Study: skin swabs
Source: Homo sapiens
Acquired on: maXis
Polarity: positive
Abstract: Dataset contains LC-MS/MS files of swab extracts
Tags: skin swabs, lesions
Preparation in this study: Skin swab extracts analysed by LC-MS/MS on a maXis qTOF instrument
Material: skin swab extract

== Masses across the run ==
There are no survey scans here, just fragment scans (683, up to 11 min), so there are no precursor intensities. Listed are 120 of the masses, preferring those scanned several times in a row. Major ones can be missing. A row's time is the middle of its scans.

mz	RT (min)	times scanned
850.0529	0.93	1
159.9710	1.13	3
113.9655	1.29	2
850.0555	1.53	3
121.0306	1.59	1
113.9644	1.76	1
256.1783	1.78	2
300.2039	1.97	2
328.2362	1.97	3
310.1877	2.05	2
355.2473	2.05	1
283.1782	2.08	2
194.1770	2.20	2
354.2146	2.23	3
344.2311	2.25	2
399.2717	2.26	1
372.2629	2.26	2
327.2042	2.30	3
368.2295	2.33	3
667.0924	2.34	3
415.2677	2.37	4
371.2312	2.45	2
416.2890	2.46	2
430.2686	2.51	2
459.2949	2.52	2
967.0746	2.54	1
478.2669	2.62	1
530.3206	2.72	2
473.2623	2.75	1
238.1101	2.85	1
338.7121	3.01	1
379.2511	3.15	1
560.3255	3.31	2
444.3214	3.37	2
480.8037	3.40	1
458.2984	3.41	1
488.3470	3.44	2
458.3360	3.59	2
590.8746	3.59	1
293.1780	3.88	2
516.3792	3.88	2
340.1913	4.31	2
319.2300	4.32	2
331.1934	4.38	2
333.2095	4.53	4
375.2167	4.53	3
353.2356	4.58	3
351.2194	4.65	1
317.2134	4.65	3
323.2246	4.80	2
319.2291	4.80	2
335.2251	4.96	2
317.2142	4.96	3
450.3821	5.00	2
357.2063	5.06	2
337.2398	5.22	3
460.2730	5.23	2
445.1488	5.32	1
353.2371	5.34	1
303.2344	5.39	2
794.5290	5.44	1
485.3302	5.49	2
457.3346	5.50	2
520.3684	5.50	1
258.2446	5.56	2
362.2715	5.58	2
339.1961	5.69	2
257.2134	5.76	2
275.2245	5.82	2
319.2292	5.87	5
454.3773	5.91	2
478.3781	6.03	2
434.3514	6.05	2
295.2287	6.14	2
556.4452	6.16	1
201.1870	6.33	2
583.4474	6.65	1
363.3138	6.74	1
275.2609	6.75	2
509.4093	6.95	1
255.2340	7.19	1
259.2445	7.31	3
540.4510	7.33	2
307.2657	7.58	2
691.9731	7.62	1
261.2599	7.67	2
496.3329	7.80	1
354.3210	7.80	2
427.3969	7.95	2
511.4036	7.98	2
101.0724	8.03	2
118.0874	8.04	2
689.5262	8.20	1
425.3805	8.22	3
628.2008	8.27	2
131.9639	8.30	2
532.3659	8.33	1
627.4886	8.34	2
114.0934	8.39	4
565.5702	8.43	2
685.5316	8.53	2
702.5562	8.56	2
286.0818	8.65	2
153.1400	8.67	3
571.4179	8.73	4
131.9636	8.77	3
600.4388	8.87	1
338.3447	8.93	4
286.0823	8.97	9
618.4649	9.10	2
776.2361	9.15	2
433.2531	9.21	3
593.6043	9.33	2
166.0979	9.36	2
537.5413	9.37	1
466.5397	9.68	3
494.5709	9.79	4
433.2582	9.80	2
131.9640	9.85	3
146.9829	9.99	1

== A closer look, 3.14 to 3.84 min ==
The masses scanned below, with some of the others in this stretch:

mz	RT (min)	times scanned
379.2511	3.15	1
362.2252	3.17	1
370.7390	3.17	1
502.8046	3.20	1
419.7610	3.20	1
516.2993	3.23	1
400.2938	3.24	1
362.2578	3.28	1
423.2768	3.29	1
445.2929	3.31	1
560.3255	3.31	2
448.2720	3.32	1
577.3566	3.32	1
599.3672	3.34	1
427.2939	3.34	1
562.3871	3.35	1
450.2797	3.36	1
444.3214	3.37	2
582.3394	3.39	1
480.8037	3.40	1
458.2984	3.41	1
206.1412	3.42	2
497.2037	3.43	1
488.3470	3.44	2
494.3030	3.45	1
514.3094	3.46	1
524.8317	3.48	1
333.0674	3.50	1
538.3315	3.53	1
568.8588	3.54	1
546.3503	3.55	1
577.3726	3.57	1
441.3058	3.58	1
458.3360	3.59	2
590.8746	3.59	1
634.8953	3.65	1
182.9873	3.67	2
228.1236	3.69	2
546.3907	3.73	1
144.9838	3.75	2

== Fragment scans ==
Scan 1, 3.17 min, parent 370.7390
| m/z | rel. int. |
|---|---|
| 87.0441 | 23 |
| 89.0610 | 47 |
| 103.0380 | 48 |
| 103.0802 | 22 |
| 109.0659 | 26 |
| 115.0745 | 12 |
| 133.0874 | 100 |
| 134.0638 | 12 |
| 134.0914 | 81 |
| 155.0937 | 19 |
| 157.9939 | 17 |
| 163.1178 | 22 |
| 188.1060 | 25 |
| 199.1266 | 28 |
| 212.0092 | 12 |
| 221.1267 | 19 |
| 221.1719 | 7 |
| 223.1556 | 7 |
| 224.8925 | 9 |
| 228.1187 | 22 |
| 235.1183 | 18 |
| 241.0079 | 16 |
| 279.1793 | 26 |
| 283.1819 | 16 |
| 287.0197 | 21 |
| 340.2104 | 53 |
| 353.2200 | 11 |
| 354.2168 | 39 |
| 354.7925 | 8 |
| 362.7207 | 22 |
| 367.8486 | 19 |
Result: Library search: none. Formula: undetermined. Low-mass fragments fit 103.0380 C4H7O3+, 89.0610 C4H9O2+, 87.0441 C4H7O2+. Commonly read as 89.0610 (polyethylene glycol unit), though other structures fit.

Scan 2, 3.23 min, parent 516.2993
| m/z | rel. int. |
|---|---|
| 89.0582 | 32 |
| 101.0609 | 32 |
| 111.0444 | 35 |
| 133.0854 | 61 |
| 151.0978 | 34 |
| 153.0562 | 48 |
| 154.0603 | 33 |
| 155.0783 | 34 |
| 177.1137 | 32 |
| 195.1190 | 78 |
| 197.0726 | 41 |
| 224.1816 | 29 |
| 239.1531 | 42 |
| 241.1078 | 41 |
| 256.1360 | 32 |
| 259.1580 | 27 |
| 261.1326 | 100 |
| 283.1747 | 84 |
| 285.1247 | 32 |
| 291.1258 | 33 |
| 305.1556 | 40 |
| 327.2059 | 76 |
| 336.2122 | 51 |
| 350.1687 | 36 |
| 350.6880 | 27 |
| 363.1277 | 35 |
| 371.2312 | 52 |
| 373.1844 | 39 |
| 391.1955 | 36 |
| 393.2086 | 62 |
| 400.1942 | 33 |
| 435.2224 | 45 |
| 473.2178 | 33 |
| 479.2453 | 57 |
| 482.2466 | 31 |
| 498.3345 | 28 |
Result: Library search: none. Formula: undetermined. Low-mass fragments fit 89.0582 C4H9O2+. Commonly read as 89.0582 (polyethylene glycol unit), though other structures fit.

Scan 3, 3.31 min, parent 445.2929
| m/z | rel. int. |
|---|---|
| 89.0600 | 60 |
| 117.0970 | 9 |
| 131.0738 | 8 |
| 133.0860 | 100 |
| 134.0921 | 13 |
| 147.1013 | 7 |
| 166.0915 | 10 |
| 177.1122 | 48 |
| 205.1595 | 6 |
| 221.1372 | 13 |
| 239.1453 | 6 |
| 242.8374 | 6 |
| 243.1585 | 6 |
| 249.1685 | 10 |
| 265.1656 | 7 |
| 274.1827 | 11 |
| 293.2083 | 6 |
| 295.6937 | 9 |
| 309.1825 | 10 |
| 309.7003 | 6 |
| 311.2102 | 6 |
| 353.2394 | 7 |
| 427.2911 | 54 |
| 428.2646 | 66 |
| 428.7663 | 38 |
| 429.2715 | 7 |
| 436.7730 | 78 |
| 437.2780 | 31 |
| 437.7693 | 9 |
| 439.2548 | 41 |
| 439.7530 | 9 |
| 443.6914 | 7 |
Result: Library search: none. Formula: undetermined. Precursor loses NH3 to 428.2646. Low-mass fragments fit 89.0600 C4H9O2+. Commonly read as 89.0600 (polyethylene glycol unit), though other structures fit.

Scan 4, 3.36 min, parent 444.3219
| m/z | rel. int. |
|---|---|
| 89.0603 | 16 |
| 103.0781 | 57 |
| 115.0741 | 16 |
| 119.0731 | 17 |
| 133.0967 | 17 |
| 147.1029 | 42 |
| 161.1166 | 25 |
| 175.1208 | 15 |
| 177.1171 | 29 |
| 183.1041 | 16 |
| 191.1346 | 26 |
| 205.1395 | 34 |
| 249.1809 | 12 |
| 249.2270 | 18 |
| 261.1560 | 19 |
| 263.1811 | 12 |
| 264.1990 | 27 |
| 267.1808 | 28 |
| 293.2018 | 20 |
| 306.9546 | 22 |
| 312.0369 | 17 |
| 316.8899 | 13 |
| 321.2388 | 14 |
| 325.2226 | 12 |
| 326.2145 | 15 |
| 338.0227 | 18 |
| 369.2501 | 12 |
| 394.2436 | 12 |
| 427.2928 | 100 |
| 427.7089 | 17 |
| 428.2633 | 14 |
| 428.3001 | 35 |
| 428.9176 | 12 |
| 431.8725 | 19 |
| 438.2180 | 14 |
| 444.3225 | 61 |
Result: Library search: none. Formula: undetermined. Precursor loses NH3 to 427.2928. Low-mass fragments fit 89.0603 C4H9O2+. Commonly read as 89.0603 (polyethylene glycol unit), though other structures fit.

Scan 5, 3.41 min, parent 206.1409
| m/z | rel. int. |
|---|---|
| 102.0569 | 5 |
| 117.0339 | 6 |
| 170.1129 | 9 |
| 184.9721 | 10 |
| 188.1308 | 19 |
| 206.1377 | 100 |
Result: Ion formula probably C9H20NO4+. A better scan would help confirm this.

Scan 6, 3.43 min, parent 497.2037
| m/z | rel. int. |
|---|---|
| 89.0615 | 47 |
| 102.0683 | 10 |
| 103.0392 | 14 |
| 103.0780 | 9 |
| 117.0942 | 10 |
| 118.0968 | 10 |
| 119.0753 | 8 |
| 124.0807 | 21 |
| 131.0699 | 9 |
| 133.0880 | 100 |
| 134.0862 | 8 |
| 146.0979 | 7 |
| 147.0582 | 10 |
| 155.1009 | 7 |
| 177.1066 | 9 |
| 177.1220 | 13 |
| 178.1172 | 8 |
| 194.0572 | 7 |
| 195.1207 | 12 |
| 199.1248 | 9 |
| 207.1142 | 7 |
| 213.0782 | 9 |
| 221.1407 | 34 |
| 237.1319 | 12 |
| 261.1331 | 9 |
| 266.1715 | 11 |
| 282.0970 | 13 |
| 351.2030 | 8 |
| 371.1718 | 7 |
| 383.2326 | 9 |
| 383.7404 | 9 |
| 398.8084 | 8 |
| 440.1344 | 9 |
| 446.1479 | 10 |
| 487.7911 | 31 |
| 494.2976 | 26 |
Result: Ion formula probably C22H34NaO11+. This ion alone may not settle the call. Much of the strong signal is not assigned to this ion.

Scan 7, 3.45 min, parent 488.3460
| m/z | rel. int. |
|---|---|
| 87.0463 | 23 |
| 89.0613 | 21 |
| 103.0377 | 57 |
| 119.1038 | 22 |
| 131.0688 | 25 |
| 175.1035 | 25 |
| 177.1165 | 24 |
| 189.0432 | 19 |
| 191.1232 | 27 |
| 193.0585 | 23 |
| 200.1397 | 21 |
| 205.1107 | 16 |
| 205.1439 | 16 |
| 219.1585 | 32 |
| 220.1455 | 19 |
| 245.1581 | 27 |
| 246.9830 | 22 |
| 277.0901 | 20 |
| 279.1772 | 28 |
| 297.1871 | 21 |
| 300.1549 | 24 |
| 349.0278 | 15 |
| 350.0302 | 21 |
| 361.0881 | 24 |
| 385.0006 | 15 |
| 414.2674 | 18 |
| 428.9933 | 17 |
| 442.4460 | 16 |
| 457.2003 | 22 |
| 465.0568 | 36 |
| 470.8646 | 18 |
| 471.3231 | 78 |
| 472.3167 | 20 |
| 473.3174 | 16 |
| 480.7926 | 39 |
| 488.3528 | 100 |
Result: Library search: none. Formula: undetermined. Precursor loses NH3 to 471.3231. Low-mass fragments fit 103.0377 C4H7O3+, 89.0613 C4H9O2+. Commonly read as 89.0613 (polyethylene glycol unit), though other structures fit.

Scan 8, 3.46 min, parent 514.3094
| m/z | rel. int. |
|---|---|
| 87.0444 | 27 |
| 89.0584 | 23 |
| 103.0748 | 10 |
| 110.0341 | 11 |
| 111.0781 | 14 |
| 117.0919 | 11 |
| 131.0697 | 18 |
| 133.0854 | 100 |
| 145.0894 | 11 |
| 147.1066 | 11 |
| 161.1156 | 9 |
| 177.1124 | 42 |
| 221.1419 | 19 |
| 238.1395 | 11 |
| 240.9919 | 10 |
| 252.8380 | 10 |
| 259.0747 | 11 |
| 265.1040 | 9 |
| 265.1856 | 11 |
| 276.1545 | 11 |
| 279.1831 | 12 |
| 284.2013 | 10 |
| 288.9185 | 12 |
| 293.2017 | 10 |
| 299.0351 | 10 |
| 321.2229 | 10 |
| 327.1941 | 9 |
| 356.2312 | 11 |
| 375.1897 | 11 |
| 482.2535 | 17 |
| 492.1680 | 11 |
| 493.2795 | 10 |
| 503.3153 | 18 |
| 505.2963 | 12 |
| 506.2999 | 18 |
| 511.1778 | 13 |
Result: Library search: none. Formula: undetermined. Low-mass fragments fit 89.0584 C4H9O2+, 87.0444 C4H7O2+. Commonly read as 89.0584 (polyethylene glycol unit), though other structures fit.

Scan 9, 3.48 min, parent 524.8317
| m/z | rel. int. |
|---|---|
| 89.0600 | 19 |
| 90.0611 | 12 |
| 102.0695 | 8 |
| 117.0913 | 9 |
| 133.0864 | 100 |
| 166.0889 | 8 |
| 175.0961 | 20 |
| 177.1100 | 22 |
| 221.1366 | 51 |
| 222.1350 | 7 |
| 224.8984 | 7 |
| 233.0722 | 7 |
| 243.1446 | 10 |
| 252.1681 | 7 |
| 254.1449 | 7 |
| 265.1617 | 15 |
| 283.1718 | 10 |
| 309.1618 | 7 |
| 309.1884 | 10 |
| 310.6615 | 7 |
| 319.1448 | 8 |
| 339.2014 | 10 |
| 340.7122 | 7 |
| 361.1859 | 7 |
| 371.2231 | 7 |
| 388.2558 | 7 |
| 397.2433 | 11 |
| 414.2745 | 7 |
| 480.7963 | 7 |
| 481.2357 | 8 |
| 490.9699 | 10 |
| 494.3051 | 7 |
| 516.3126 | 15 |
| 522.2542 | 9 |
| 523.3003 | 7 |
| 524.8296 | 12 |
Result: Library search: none. Formula: undetermined. Low-mass fragments fit 89.0600 C4H9O2+. Commonly read as 89.0600 (polyethylene glycol unit), though other structures fit.

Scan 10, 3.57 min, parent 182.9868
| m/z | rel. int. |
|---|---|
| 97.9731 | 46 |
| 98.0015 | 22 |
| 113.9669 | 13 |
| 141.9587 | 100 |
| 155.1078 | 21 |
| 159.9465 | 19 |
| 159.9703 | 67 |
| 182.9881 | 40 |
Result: Probably not a sample metabolite as such: iron adduct ion, FeC5H7N2O2+.

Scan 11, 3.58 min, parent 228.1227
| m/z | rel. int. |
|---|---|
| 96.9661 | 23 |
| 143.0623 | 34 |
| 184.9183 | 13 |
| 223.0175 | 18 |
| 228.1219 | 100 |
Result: Composition C9H19NNaO4+; not identified further. This ion alone may not settle the call.

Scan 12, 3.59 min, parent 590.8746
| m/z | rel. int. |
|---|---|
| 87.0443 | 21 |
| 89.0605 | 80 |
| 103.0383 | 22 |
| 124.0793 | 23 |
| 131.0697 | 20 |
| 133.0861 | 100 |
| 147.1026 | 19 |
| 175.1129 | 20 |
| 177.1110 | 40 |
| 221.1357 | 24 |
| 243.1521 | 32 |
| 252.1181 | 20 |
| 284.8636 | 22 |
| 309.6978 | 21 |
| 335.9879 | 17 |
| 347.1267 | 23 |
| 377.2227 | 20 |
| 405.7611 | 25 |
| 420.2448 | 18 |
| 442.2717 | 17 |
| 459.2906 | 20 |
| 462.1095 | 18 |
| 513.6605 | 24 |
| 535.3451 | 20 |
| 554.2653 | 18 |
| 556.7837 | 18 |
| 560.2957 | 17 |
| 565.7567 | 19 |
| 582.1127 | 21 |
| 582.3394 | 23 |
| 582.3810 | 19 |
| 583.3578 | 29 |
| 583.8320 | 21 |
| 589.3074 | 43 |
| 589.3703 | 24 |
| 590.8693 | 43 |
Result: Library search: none. Formula: undetermined. Low-mass fragments fit 103.0383 C4H7O3+, 89.0605 C4H9O2+, 87.0443 C4H7O2+. Commonly read as 89.0605 (polyethylene glycol unit), though other structures fit.

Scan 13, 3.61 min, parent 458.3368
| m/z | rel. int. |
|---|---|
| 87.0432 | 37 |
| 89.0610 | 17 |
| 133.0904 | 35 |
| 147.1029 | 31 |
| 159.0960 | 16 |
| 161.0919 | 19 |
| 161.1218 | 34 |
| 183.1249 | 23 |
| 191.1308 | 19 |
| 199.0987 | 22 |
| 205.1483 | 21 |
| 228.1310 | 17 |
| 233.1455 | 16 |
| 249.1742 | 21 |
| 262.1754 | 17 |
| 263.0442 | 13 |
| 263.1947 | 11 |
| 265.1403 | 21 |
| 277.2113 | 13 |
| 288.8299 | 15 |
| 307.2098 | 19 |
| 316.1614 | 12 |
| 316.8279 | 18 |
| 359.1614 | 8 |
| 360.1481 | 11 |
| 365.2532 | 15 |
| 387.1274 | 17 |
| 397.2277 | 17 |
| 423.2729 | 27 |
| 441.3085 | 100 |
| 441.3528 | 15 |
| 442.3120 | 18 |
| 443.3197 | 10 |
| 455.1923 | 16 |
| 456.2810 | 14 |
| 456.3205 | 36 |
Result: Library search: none. Formula: undetermined. Precursor loses NH3 to 441.3085. Low-mass fragments fit 89.0610 C4H9O2+, 87.0432 C4H7O2+. Commonly read as 89.0610 (polyethylene glycol unit), though other structures fit.

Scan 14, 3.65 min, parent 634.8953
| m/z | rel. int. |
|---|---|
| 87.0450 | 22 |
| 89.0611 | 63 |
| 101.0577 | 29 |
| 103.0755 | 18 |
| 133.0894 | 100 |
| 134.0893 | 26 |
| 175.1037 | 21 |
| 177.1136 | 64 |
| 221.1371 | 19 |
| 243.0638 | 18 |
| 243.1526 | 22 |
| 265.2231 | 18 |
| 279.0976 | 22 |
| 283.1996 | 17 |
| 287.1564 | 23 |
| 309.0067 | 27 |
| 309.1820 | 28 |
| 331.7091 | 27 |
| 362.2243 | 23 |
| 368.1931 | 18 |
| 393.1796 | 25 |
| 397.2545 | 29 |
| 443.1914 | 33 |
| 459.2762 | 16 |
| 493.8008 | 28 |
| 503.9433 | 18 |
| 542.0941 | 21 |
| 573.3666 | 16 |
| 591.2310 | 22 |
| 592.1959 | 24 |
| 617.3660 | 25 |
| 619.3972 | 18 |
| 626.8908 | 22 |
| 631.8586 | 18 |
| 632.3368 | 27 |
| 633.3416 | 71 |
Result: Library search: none. Formula: undetermined. Low-mass fragments fit 89.0611 C4H9O2+, 87.0450 C4H7O2+. Commonly read as 89.0611 (polyethylene glycol unit), though other structures fit.

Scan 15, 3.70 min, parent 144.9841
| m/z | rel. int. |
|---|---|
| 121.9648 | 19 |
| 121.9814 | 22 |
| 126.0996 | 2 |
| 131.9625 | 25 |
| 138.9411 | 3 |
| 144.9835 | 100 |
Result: Ion formula probably C5H2N2NaS+.

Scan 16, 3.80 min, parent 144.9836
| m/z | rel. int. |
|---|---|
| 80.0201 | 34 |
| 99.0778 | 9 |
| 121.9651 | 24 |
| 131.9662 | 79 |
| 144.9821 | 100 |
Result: Ion formula probably C5H2N2NaS+. Much of the strong signal is not assigned to this ion.

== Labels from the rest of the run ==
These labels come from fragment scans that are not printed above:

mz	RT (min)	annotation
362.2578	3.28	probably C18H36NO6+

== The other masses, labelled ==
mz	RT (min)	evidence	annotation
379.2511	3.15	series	likely an ethoxylated polymer, in a series with steps of C2H4O
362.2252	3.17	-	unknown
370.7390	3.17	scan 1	unknown
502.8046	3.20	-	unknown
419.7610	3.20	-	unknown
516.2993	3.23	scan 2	unknown
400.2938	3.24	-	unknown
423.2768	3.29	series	likely an ethoxylated polymer, in a series with steps of C2H4O
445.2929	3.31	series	likely an ethoxylated polymer, in a series with steps of C2H4O
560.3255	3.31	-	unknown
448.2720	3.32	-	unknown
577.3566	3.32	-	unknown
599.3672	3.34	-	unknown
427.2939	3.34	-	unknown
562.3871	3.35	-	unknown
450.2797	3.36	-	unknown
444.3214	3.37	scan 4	unknown
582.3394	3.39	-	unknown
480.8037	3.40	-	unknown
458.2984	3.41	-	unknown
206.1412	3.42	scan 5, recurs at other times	tentatively C9H20NO4+ (perhaps background, or a peak's tail)
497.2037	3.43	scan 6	tentatively C22H34NaO11+ (the spectrum may be mixed)
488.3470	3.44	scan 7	unknown
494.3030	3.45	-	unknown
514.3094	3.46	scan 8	unknown
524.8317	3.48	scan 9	unknown
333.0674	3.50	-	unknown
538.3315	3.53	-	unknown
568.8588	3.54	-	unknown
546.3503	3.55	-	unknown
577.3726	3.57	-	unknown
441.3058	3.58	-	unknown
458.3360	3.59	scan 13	unknown
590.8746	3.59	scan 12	unknown
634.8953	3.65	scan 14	unknown
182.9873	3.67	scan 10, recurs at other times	probably an iron adduct ion (perhaps background, or a peak's tail)
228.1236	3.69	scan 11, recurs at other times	probably C9H19NNaO4+ (perhaps background, or a peak's tail)
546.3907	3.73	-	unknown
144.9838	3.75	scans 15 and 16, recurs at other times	tentatively C5H2N2NaS+ (perhaps background, or a peak's tail)